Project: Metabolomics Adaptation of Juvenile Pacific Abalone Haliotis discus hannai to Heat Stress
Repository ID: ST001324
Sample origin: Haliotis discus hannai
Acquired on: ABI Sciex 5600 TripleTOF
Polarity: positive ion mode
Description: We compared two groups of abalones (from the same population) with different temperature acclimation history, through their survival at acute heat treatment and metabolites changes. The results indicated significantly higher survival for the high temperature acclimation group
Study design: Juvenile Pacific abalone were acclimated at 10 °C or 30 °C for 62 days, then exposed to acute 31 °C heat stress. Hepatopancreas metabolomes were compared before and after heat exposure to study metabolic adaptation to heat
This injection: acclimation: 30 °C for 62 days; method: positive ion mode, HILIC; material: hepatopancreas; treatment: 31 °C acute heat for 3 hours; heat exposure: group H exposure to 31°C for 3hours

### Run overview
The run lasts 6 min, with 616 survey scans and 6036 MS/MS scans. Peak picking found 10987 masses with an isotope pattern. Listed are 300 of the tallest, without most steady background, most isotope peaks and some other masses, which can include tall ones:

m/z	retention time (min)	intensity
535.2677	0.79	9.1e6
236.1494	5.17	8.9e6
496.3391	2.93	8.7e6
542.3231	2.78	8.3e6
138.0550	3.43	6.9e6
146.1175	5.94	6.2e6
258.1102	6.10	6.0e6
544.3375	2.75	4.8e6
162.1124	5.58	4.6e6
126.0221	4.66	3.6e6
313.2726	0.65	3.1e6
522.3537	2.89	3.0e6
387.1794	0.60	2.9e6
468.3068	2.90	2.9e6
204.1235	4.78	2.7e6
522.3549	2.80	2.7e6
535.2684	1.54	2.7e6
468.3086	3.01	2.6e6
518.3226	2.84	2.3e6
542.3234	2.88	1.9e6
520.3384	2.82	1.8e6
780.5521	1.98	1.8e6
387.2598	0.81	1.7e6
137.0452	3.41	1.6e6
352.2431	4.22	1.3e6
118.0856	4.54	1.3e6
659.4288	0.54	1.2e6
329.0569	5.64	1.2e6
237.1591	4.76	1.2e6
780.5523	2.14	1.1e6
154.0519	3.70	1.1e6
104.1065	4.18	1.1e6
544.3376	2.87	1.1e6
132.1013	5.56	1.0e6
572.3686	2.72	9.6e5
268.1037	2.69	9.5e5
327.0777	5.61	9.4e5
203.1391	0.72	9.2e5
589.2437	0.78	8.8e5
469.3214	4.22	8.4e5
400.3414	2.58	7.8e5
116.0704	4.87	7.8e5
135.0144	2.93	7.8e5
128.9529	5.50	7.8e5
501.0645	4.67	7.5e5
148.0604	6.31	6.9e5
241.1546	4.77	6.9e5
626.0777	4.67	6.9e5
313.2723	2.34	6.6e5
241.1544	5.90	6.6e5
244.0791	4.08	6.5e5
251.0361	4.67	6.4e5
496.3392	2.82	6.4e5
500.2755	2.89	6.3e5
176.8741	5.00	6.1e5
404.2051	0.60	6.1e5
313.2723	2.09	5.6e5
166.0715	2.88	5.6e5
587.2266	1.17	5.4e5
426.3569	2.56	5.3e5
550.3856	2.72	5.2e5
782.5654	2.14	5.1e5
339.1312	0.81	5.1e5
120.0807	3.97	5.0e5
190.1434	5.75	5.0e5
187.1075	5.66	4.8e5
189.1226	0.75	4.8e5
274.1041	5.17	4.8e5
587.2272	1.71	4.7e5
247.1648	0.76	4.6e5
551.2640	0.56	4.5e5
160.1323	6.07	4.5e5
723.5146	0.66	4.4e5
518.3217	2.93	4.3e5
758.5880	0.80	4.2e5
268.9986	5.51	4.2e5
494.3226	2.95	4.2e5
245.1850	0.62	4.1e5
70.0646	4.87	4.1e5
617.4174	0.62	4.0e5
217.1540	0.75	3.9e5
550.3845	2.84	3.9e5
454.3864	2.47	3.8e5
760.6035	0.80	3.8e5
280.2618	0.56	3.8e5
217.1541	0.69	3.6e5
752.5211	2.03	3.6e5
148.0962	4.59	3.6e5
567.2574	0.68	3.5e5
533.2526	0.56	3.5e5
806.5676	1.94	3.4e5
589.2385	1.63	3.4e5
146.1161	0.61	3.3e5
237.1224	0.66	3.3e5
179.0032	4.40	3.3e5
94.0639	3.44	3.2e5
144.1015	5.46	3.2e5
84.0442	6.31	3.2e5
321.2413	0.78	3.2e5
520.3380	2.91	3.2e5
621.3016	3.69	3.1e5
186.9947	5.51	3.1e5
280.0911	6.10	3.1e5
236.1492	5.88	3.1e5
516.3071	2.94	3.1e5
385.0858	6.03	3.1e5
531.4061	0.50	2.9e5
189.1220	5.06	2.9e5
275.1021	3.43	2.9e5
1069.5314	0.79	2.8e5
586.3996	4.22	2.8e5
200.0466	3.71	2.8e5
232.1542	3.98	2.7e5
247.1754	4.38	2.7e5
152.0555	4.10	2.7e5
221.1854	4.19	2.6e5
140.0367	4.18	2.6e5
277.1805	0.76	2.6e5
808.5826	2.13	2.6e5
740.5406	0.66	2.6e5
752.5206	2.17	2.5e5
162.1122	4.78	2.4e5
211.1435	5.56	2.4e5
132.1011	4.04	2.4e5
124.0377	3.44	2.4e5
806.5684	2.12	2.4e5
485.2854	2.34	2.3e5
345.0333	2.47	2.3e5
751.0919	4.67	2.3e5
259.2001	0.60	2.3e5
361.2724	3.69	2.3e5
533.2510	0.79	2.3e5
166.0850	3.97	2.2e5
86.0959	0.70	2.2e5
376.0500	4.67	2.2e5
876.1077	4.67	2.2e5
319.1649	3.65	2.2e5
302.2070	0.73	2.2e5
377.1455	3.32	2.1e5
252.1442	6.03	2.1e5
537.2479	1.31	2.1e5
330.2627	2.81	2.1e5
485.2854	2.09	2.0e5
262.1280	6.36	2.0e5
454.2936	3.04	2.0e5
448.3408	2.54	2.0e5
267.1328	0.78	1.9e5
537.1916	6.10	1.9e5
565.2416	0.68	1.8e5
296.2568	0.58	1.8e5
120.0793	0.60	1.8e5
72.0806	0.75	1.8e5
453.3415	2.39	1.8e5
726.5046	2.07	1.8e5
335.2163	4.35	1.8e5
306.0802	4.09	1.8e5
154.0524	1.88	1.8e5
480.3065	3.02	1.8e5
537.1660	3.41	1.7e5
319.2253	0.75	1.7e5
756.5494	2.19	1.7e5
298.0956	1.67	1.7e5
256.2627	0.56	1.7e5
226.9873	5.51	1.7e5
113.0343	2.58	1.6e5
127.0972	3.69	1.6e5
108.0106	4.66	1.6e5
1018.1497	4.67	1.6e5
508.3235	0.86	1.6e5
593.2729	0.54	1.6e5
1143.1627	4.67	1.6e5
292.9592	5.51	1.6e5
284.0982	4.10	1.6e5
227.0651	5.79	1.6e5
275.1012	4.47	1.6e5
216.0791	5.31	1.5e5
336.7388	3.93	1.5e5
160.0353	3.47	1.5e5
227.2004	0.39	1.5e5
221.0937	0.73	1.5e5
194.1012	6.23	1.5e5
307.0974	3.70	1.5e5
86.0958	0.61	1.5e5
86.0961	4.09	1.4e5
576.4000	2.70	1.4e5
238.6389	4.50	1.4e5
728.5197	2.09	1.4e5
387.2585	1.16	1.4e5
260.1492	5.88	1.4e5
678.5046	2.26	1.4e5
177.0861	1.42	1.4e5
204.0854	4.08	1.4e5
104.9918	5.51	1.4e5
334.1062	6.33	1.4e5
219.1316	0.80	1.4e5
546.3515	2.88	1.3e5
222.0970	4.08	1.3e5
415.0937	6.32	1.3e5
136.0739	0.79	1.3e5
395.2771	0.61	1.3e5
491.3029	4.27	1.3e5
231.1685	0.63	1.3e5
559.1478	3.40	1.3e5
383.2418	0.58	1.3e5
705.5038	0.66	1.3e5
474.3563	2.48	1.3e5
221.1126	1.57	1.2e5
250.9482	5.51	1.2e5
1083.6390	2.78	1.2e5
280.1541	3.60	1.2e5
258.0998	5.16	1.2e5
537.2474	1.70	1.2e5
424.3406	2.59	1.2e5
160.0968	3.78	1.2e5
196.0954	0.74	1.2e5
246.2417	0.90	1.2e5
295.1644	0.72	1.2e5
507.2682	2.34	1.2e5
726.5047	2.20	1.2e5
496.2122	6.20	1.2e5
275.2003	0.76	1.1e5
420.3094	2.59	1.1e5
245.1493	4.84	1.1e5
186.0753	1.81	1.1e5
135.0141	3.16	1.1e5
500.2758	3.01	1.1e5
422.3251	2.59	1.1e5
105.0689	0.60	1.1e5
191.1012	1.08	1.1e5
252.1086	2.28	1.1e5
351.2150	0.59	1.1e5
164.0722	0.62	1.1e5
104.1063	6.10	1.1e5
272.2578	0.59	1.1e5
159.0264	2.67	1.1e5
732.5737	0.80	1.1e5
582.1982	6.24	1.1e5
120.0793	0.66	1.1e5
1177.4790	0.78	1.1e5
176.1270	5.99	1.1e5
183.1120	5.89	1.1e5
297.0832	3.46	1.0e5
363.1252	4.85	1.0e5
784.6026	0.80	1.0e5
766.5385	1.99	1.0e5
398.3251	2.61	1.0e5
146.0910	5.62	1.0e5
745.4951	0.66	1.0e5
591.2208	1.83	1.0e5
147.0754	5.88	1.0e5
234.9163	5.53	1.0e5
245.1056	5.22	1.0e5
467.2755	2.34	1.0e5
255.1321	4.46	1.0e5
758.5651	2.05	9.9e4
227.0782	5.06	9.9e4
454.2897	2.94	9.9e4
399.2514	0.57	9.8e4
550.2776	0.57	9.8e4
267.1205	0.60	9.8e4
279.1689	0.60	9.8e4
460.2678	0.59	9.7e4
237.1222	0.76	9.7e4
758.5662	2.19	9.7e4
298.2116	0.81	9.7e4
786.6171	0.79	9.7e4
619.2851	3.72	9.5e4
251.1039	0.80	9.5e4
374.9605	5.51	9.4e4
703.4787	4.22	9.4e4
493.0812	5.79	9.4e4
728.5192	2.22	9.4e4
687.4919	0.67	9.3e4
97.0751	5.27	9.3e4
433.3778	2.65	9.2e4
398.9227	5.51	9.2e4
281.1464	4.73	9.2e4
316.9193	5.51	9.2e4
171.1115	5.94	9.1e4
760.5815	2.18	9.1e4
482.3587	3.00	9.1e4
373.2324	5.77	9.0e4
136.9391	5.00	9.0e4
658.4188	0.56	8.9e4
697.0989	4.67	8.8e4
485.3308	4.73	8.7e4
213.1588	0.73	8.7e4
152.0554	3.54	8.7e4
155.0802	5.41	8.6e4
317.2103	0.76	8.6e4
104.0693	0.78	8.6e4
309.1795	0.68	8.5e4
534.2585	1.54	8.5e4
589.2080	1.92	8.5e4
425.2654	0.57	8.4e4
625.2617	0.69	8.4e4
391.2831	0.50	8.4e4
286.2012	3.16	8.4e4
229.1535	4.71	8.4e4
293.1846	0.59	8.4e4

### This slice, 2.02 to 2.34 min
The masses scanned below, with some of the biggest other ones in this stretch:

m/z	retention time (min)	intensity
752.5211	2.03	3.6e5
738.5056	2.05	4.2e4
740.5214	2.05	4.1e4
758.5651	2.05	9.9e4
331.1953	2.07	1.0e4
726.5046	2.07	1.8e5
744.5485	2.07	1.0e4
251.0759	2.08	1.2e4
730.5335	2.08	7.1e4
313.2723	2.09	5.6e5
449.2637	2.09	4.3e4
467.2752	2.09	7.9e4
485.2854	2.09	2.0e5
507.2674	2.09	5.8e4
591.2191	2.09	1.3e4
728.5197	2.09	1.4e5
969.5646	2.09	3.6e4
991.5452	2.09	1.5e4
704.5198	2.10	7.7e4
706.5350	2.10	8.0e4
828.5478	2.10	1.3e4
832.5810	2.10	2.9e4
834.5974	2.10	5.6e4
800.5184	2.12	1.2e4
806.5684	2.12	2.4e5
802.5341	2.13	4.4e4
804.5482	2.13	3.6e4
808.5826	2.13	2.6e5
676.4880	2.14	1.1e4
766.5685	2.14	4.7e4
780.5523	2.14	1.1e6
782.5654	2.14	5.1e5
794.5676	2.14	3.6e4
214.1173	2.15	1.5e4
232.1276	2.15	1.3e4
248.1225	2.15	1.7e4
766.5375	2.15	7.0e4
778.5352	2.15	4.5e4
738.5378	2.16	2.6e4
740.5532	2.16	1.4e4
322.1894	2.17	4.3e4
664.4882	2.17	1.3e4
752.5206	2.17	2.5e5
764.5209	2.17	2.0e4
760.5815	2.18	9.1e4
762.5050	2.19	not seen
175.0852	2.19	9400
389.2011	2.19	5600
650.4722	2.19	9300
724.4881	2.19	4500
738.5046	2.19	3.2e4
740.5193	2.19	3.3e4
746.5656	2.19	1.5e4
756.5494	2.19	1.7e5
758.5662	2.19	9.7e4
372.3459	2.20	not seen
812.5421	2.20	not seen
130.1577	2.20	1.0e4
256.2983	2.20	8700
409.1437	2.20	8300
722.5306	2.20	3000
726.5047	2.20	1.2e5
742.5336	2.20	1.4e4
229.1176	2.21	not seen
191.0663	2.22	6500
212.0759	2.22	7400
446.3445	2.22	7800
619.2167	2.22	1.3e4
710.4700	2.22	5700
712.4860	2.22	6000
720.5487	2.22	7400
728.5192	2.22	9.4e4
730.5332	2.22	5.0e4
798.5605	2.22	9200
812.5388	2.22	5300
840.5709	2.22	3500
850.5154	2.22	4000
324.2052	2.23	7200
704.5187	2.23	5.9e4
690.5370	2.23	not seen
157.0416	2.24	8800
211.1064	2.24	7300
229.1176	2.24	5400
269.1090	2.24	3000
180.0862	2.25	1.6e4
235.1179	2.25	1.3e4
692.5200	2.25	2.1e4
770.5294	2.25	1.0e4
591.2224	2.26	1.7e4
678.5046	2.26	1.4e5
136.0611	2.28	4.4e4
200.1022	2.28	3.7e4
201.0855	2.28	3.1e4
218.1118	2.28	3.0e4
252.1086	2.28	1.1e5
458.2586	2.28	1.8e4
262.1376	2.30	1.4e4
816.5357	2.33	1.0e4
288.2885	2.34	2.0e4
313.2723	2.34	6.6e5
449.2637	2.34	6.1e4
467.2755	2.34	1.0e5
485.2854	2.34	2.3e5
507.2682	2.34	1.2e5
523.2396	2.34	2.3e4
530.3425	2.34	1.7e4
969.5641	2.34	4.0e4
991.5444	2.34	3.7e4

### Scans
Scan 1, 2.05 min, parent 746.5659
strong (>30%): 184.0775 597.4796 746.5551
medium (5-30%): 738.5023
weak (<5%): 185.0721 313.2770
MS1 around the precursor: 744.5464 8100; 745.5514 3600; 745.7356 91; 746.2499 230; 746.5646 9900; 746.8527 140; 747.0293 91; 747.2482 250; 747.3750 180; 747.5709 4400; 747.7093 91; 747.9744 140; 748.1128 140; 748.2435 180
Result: Likely formula C41H80NO8P ([M+H]+, ion C41H81NO8P+). Class: Glycerophospholipids.
Assigned peaks: 184.0775 C12H10NO+

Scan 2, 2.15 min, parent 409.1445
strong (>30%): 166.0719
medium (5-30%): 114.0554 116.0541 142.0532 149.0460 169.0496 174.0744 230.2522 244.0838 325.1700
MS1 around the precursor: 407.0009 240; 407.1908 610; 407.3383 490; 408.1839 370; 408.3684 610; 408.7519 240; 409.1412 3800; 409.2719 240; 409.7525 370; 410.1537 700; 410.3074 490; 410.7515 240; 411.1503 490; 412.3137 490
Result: Formula candidates: C19H25N2O6S+ 0.08.

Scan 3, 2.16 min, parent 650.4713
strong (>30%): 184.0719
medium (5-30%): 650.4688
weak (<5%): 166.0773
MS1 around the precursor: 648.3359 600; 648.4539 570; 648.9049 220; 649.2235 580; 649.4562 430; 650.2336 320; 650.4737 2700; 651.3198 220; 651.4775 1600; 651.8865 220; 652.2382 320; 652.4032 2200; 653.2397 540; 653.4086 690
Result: Tentative composition C34H69NO8P+.

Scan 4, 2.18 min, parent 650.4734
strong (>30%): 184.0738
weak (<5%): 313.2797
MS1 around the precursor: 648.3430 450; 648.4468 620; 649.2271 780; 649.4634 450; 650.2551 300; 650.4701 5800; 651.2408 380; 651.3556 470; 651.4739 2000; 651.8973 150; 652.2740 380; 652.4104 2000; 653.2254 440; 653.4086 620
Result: phosphatidylcholine; PC 26:0; C34H68NO8P; [M+H]+.
Assigned peaks: 184.0738 C5H15NO4P+

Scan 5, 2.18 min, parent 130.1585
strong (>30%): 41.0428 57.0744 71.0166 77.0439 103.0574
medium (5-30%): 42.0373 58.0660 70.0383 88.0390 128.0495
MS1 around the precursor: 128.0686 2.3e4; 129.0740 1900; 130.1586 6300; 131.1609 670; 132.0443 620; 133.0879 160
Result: Ion formula C8H20N+; adduct and structure open. Some main peaks are unassigned, so the spectrum may be mixed.

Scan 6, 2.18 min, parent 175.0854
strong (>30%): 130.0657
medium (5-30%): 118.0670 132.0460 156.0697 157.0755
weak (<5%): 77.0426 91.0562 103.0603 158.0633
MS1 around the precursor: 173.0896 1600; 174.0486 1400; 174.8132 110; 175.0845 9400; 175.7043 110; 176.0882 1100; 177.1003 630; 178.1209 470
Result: Likely formula C10H10N2O ([M+H]+, ion C10H11N2O+).
Ranked candidates for C10H10N2O [M+H]+: 2-amino-1-(1H-indol-3-yl)ethanone, NCC(=O)c1c[nH]c2ccccc12 0.16 | something else 0.84
Assigned peaks: 132.0460 C8H6NO+ loss of C2H5N | 130.0657 C9H8N+ loss of CH3NO | 118.0670 C8H8N+ loss of C2H3NO

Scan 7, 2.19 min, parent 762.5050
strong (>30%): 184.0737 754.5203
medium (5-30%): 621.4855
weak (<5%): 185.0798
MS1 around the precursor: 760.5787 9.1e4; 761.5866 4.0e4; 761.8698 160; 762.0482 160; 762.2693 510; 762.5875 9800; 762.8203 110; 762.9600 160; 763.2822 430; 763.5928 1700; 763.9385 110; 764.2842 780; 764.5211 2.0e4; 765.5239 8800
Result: Tentative composition C43H73NO8P+. Some main peaks are unassigned, so the spectrum may be mixed.

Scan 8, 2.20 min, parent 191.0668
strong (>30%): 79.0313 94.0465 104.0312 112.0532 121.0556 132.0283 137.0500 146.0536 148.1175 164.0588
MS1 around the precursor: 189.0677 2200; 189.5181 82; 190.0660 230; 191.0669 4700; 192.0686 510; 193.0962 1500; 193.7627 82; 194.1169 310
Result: Mass differences fit HCN to 164.0588.

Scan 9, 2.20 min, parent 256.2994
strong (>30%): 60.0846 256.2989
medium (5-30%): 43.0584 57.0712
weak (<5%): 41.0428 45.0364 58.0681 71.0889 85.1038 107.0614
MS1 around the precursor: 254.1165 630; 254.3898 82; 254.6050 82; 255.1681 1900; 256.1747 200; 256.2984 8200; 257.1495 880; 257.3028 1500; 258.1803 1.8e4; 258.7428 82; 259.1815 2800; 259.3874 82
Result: Fragments with one fitting formula: 57.0712 C4H9+.

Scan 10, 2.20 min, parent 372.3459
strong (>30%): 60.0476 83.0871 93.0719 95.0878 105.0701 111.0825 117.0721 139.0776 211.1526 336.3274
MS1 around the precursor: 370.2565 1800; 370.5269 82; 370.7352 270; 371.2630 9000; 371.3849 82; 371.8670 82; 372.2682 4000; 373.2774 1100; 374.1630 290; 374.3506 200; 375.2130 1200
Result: Mass differences fit 2 H2O to 336.3274. Fragments with one fitting formula: 111.0825 C7H11O+, 95.0878 C7H11+, 93.0719 C7H9+, 83.0871 C6H11+.

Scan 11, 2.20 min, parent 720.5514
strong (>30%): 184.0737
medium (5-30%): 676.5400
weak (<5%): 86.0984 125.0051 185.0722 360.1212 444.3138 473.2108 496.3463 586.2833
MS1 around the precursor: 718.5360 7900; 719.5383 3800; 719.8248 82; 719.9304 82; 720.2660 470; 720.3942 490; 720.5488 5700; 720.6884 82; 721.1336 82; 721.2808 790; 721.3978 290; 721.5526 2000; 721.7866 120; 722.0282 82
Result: phosphatidylcholine; PC 31:0; C39H78NO8P; [M+H]+.
Assigned peaks: 184.0737 C5H15NO4P+ | 86.0984 C5H12N+

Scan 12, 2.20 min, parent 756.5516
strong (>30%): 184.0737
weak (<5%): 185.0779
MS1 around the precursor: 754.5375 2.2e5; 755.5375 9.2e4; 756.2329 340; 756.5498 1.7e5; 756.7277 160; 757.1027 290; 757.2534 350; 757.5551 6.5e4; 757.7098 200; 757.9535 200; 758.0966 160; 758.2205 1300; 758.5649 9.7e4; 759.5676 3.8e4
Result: Likely formula C42H78NO8P ([M+H]+, ion C42H79NO8P+). Class: Glycerophospholipids.
Assigned peaks: 184.0737 C5H15NO4P+

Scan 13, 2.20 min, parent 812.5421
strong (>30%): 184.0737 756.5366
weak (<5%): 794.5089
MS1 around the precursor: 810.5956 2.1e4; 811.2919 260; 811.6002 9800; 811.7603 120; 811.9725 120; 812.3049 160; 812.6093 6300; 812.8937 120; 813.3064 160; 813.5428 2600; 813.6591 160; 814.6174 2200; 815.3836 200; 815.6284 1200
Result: Likely formula C44H78NO10P ([M+H]+, ion C44H79NO10P+). Class: Glycerophospholipids.
Assigned peaks: 184.0737 C5H15NO4P+

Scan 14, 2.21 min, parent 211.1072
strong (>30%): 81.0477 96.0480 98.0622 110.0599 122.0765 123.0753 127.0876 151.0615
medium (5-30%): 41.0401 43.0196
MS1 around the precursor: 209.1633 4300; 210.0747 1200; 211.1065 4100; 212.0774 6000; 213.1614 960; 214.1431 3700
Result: Fragments with one fitting formula: 98.0622 C5H8NO+, 43.0196 C2H3O+, 41.0401 C3H5+.

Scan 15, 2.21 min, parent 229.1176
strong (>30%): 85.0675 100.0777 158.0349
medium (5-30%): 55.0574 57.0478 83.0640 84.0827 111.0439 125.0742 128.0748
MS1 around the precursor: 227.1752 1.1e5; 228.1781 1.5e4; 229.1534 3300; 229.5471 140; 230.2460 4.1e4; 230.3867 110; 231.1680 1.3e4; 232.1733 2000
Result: Mass differences fit C5H7NO3 to 100.0777. Fragments with one fitting formula: 100.0777 C5H10NO+, 84.0827 C5H10N+.

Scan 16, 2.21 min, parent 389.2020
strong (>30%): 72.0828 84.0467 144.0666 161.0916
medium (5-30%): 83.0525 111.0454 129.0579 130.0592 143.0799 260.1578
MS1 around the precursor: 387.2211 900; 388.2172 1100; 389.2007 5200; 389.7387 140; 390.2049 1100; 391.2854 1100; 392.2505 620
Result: Fragments with one fitting formula: 72.0828 C4H10N+.

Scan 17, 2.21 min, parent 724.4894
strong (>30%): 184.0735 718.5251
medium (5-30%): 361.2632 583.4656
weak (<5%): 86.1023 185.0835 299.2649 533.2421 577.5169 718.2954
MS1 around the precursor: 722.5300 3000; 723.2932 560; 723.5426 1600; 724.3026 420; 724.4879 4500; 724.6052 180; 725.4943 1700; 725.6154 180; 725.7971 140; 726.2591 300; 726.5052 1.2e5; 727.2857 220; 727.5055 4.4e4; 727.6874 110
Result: Tentative composition C40H71NO8P+.
Assigned peaks: 184.0735 C5H15NO4P+

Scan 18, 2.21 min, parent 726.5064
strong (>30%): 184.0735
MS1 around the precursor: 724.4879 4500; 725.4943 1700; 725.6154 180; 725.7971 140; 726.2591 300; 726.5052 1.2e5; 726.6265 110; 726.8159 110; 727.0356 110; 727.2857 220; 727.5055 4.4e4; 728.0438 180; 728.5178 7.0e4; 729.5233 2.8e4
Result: Ion formula C38H74NNaO8P+; adduct and structure open. Class: Glycerophospholipids. Another ion of the same compound would help confirm this.

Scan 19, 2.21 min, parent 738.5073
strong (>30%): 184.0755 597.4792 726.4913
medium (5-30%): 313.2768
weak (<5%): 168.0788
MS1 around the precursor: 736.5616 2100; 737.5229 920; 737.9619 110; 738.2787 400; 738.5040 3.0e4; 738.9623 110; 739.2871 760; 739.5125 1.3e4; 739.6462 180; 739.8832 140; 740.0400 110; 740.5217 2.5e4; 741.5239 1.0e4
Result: Tentative composition C41H73NO8P+. This scan alone may not settle the call.

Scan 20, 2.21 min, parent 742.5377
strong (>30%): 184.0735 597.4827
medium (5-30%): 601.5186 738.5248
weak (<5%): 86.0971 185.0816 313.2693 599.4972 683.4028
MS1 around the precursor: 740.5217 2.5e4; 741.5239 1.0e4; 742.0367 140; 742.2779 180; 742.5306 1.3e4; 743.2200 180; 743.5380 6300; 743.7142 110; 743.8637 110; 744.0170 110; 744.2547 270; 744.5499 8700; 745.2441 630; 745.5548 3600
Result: Appears at about the same time as scan 11, and the two masses fit one molecule, C39H78NO8P, as [M+H]+ there and [M+Na]+ here. The ion is then C39H78NNaO8P+.
Assigned peaks: 601.5186 C37H70NaO4+

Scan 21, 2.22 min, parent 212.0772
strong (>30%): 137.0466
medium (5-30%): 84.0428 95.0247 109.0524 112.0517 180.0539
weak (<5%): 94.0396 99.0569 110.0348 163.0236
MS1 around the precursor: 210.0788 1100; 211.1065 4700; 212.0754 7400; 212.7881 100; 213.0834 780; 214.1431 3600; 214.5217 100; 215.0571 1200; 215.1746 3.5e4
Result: Likely formula C7H9N5O3 ([M+H]+, ion C7H10N5O3+).
Assigned peaks: 180.0539 C6H6N5O2+ loss of CH4O | 137.0466 C5H5N4O+ loss of C2H5NO2 | 112.0517 C4H6N3O+ | 110.0348 C4H4N3O+ | 109.0524 C4H5N4+ | 95.0247 C4H3N2O+ | 94.0396 C4H4N3+

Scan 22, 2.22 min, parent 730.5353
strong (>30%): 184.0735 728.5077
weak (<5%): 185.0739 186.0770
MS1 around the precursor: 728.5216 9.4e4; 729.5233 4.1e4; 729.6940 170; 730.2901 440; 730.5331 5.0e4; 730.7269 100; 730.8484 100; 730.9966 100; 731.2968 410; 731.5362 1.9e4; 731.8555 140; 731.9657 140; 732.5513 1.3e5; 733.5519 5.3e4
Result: Lipid: PC 32:2 (C40H76NO8P, [M+H]+).
Assigned peaks: 184.0735 C5H15NO4P+

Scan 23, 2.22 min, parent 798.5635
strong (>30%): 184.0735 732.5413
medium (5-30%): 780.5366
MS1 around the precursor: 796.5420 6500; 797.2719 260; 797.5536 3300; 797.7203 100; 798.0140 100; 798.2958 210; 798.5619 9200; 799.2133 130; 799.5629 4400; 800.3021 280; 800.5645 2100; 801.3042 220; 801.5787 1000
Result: Tentative composition C44H81NO9P+.
Assigned peaks: 184.0735 C5H15NO4P+

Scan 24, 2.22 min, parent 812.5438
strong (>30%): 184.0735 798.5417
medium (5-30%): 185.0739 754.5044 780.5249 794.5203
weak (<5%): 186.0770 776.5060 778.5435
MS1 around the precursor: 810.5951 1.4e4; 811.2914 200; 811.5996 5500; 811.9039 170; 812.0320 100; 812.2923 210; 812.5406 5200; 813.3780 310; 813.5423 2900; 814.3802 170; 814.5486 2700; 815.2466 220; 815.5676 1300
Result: Tentatively the lipid PC 36:5;O2 (C44H78NO10P, [M+H]+).
Assigned peaks: 798.5417 C43H77NO10P+ loss of CH2 | 780.5249 C43H75NO9P+ loss of CH4O | 754.5044 C41H73NO9P+ loss of C3H6O | 184.0735 C5H15NO4P+

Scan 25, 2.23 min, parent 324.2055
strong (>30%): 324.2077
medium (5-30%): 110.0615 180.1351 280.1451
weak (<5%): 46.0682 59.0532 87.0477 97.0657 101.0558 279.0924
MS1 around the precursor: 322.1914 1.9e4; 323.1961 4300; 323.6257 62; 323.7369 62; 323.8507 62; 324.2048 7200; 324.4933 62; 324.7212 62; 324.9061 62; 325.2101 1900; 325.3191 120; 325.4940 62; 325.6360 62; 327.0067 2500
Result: No annotation.

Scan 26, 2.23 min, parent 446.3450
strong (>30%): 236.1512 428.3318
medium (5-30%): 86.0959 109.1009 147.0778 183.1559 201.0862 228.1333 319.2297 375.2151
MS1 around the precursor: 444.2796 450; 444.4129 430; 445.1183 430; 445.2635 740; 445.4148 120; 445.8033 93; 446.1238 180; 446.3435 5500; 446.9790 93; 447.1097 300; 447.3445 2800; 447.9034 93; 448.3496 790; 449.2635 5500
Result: [M+H]+ of LDGTS 14:0, C24H47NO6 (rule-based lipid annotation).
Assigned peaks: 236.1512 C10H22NO5+ | 109.1009 C8H13+

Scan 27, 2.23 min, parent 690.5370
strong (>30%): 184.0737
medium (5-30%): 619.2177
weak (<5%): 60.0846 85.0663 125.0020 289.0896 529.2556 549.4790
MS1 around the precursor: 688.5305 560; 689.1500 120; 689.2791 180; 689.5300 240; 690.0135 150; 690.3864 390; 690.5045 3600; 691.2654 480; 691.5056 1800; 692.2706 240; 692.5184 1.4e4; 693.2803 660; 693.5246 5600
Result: Likely the lipid PC O-30:1 (C38H76NO7P, [M+H]+).
Assigned peaks: 184.0737 C5H15NO4P+

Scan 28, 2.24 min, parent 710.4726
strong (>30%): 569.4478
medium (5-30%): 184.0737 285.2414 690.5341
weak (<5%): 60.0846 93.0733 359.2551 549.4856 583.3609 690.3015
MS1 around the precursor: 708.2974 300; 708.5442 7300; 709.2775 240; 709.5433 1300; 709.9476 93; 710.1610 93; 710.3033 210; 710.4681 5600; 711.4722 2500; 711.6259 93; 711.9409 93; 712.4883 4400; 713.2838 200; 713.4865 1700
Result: Tentative composition C39H69NO8P+. This spectrum alone may not be enough to confirm it.

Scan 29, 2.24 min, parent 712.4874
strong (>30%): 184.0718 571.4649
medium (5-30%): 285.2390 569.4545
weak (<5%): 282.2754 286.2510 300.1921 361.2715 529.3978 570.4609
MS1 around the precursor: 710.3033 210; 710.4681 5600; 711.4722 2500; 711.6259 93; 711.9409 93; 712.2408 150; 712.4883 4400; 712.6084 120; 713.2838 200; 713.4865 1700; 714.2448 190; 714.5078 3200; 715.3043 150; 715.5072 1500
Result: Ion formula C37H72NNaO8P+; adduct and structure open. Class: Glycerophospholipids. Another ion of the same compound would help confirm this.
Assigned peaks: 570.4609 C36H60NO4+ | 286.2510 C18H33NNa+

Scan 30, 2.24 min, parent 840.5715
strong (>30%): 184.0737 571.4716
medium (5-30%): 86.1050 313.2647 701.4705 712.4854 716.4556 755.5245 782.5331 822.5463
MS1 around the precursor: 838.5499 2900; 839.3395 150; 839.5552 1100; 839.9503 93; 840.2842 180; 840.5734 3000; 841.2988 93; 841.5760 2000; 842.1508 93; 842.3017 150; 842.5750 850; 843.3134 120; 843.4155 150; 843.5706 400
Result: Tentative composition C46H83NO10P+.
Assigned peaks: 782.5331 C43H77NO9P+ loss of C3H6O | 755.5245 C42H76O9P+ loss of C4H7NO | 716.4556 C37H67NO10P+ | 184.0737 C5H15NO4P+

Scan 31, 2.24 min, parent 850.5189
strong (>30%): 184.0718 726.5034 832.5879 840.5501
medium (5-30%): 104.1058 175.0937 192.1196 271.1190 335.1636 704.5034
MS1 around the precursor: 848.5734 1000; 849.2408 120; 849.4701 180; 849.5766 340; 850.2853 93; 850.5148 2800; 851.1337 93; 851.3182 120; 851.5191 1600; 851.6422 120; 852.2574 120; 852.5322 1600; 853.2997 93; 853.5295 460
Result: Tentative composition C46H77NO11P+.

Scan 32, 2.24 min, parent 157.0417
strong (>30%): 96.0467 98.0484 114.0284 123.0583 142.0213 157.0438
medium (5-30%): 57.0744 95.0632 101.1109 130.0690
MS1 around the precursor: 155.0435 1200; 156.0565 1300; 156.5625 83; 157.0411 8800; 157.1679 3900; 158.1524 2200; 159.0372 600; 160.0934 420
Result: No confident match or formula.

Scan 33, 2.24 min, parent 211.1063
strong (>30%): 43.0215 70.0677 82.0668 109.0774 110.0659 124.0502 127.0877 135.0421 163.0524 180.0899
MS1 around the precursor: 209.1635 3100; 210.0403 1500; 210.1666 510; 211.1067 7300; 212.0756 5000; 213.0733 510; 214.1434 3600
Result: Tentative composition C10H15N2O3+.

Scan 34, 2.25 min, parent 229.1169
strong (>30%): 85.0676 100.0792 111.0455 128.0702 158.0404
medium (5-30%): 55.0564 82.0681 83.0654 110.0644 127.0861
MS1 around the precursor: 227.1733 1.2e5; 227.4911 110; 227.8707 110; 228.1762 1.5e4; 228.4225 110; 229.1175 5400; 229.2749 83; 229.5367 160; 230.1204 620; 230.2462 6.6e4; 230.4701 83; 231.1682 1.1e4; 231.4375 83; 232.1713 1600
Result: Tentative composition C10H17N2O4+. This spectrum alone may not be enough to confirm it. Some main peaks are unassigned, so the spectrum may be mixed.

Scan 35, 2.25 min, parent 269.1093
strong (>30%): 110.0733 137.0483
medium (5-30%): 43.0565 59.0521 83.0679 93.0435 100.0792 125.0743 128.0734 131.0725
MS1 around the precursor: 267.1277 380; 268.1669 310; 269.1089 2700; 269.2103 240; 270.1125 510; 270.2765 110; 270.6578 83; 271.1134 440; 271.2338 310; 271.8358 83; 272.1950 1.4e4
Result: No confident match or formula.

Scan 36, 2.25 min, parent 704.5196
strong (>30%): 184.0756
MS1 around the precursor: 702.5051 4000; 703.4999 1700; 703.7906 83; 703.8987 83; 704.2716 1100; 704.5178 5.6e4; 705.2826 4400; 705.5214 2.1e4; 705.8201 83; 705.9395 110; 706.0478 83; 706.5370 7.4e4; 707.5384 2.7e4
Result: Likely formula C38H74NO8P ([M+H]+, ion C38H75NO8P+).

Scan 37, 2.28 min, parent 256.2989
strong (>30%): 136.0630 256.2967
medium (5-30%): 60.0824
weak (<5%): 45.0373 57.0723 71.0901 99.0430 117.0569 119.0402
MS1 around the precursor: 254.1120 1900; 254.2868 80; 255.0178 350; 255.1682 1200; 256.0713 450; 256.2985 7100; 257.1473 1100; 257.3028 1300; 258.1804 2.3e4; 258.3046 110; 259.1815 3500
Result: Ion formula C17H38N+; adduct and structure open. This scan alone may not settle the call. Some main peaks are unassigned, so the spectrum may be mixed.

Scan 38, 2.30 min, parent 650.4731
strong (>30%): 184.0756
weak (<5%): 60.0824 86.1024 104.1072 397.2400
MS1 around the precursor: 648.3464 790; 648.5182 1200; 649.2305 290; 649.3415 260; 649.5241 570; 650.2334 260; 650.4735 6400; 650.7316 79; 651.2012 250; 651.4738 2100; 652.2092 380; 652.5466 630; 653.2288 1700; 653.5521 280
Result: Lipid: PC 26:0 (C34H68NO8P, [M+H]+).

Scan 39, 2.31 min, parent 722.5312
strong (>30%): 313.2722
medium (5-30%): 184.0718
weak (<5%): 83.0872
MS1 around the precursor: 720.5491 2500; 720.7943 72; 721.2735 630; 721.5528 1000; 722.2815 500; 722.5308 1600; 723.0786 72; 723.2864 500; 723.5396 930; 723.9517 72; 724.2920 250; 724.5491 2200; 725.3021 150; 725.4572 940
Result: Tentative composition C38H77NO9P+.

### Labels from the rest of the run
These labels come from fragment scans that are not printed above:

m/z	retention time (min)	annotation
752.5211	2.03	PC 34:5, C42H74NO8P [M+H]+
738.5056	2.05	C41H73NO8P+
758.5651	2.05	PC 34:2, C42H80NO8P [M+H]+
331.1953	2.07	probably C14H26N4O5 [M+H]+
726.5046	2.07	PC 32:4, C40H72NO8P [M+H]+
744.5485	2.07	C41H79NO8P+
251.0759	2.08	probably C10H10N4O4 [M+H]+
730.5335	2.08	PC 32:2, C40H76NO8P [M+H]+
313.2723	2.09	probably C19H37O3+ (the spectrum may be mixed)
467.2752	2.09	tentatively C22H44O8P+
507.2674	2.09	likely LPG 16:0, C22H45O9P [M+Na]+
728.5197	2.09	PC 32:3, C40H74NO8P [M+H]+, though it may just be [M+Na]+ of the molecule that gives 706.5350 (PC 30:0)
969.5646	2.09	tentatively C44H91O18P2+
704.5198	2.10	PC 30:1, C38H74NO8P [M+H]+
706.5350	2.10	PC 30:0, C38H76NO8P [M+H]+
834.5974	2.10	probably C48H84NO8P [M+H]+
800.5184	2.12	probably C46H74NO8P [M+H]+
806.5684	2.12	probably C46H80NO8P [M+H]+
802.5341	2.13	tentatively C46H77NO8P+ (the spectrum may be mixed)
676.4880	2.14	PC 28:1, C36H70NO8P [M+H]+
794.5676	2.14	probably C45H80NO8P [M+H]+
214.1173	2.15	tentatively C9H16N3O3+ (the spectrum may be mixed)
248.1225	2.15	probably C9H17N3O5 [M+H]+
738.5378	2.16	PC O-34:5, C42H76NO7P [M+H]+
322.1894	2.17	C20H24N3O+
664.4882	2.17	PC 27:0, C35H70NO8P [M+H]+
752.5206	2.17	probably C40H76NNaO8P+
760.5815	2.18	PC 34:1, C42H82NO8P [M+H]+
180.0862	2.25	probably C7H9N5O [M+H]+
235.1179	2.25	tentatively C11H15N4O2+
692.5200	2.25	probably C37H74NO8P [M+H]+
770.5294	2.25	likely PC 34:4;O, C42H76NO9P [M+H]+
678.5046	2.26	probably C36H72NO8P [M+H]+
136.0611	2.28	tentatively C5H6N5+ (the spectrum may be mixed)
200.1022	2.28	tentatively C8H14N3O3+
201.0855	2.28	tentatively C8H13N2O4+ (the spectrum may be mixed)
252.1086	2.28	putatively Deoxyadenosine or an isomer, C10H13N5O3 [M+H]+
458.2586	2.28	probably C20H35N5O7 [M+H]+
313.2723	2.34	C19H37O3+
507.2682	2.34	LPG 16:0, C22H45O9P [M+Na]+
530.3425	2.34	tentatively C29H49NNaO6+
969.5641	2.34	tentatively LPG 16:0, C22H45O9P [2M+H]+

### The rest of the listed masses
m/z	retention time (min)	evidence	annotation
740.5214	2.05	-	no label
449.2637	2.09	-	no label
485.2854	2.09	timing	probably [M+H]+ of the molecule that gives 507.2674 (likely LPG 16:0)
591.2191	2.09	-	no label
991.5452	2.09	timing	probably [2M+Na]+ of the molecule that gives 507.2674 (likely LPG 16:0)
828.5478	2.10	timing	probably [M+Na]+ of the molecule that gives 806.5684 (C46H80NO8P)
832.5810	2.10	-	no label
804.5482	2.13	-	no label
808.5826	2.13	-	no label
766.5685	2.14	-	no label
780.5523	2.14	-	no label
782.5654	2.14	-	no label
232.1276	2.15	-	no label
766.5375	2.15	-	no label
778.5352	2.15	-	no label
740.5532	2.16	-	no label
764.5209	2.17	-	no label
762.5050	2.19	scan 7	tentatively C43H73NO8P+ (the spectrum may be mixed) (not in the survey scan, so doubtful)
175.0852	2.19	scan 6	probably C10H10N2O [M+H]+
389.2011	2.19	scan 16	no label
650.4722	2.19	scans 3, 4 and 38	PC 26:0, C34H68NO8P [M+H]+
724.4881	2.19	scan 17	tentatively C40H71NO8P+
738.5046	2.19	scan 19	tentatively C41H73NO8P+
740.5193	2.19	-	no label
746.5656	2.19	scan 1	probably C41H80NO8P [M+H]+
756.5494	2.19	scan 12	probably C42H78NO8P [M+H]+
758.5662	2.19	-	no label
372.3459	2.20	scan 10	no label
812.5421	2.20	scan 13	probably C44H78NO10P [M+H]+ (not in the survey scan, so doubtful)
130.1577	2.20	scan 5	probably C8H20N+ (the spectrum may be mixed)
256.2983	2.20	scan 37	probably C17H38N+ (the spectrum may be mixed)
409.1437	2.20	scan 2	no label
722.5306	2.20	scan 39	tentatively C38H77NO9P+
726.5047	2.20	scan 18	probably C38H74NNaO8P+
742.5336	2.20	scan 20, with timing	probably [M+Na]+ of the molecule that gives 720.5487 (PC 31:0)
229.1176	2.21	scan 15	no label
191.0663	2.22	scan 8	no label
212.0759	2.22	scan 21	probably C7H9N5O3 [M+H]+
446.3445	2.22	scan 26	LDGTS 14:0, C24H47NO6 [M+H]+
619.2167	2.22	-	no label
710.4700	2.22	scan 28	tentatively C39H69NO8P+
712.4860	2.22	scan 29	probably C37H72NNaO8P+
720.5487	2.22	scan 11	PC 31:0, C39H78NO8P [M+H]+
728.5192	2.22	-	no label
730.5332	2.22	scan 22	PC 32:2, C40H76NO8P [M+H]+
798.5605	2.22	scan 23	tentatively C44H81NO9P+
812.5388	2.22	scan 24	tentatively PC 36:5;O2, C44H78NO10P [M+H]+
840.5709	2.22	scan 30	tentatively C46H83NO10P+
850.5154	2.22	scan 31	tentatively C46H77NO11P+
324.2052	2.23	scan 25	no label
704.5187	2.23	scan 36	probably C38H74NO8P [M+H]+
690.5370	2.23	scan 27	likely PC O-30:1, C38H76NO7P [M+H]+ (not in the survey scan, so doubtful)
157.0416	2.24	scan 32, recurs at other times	no label (perhaps background, or a peak's tail)
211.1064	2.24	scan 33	tentatively C10H15N2O3+
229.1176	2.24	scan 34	tentatively C10H17N2O4+ (the spectrum may be mixed)
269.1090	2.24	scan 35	no label
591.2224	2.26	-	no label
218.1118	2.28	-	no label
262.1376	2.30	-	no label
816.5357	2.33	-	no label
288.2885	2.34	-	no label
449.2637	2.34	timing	probably [M+H-2H2O]+ of the molecule that gives 969.5641 (tentatively LPG 16:0)
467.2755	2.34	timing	probably [M+H-H2O]+ of the molecule that gives 969.5641 (tentatively LPG 16:0)
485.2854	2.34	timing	probably [M+H]+ of the molecule that gives 507.2682 (LPG 16:0)
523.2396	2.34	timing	probably [M+K]+ of the molecule that gives 507.2682 (LPG 16:0)
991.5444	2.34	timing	probably [2M+Na]+ of the molecule that gives 507.2682 (LPG 16:0)

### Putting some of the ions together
- At 2.09 min, 3 masses probably come from one molecule, likely LPG 16:0 (C22H45O9P): 507.2674 [M+Na]+, 485.2854 [M+H]+ and 991.5452 [2M+Na]+.
- At 2.12 min, 2 masses probably come from one molecule, C46H80NO8P: 806.5684 [M+H]+ and 828.5478 [M+Na]+.
- At 2.22 min, 2 masses probably come from one molecule, PC 31:0 (C39H78NO8P): 720.5487 [M+H]+ and 742.5336 [M+Na]+.
- At 2.34 min, 4 masses probably come from one molecule, LPG 16:0 (C22H45O9P): 507.2682 [M+Na]+, 485.2854 [M+H]+, 523.2396 [M+K]+ and 991.5444 [2M+Na]+.
- At 2.34 min, 3 masses probably come from one molecule, tentatively LPG 16:0 (C22H45O9P): 969.5641 [2M+H]+, 467.2755 [M+H-H2O]+ and 449.2637 [M+H-2H2O]+.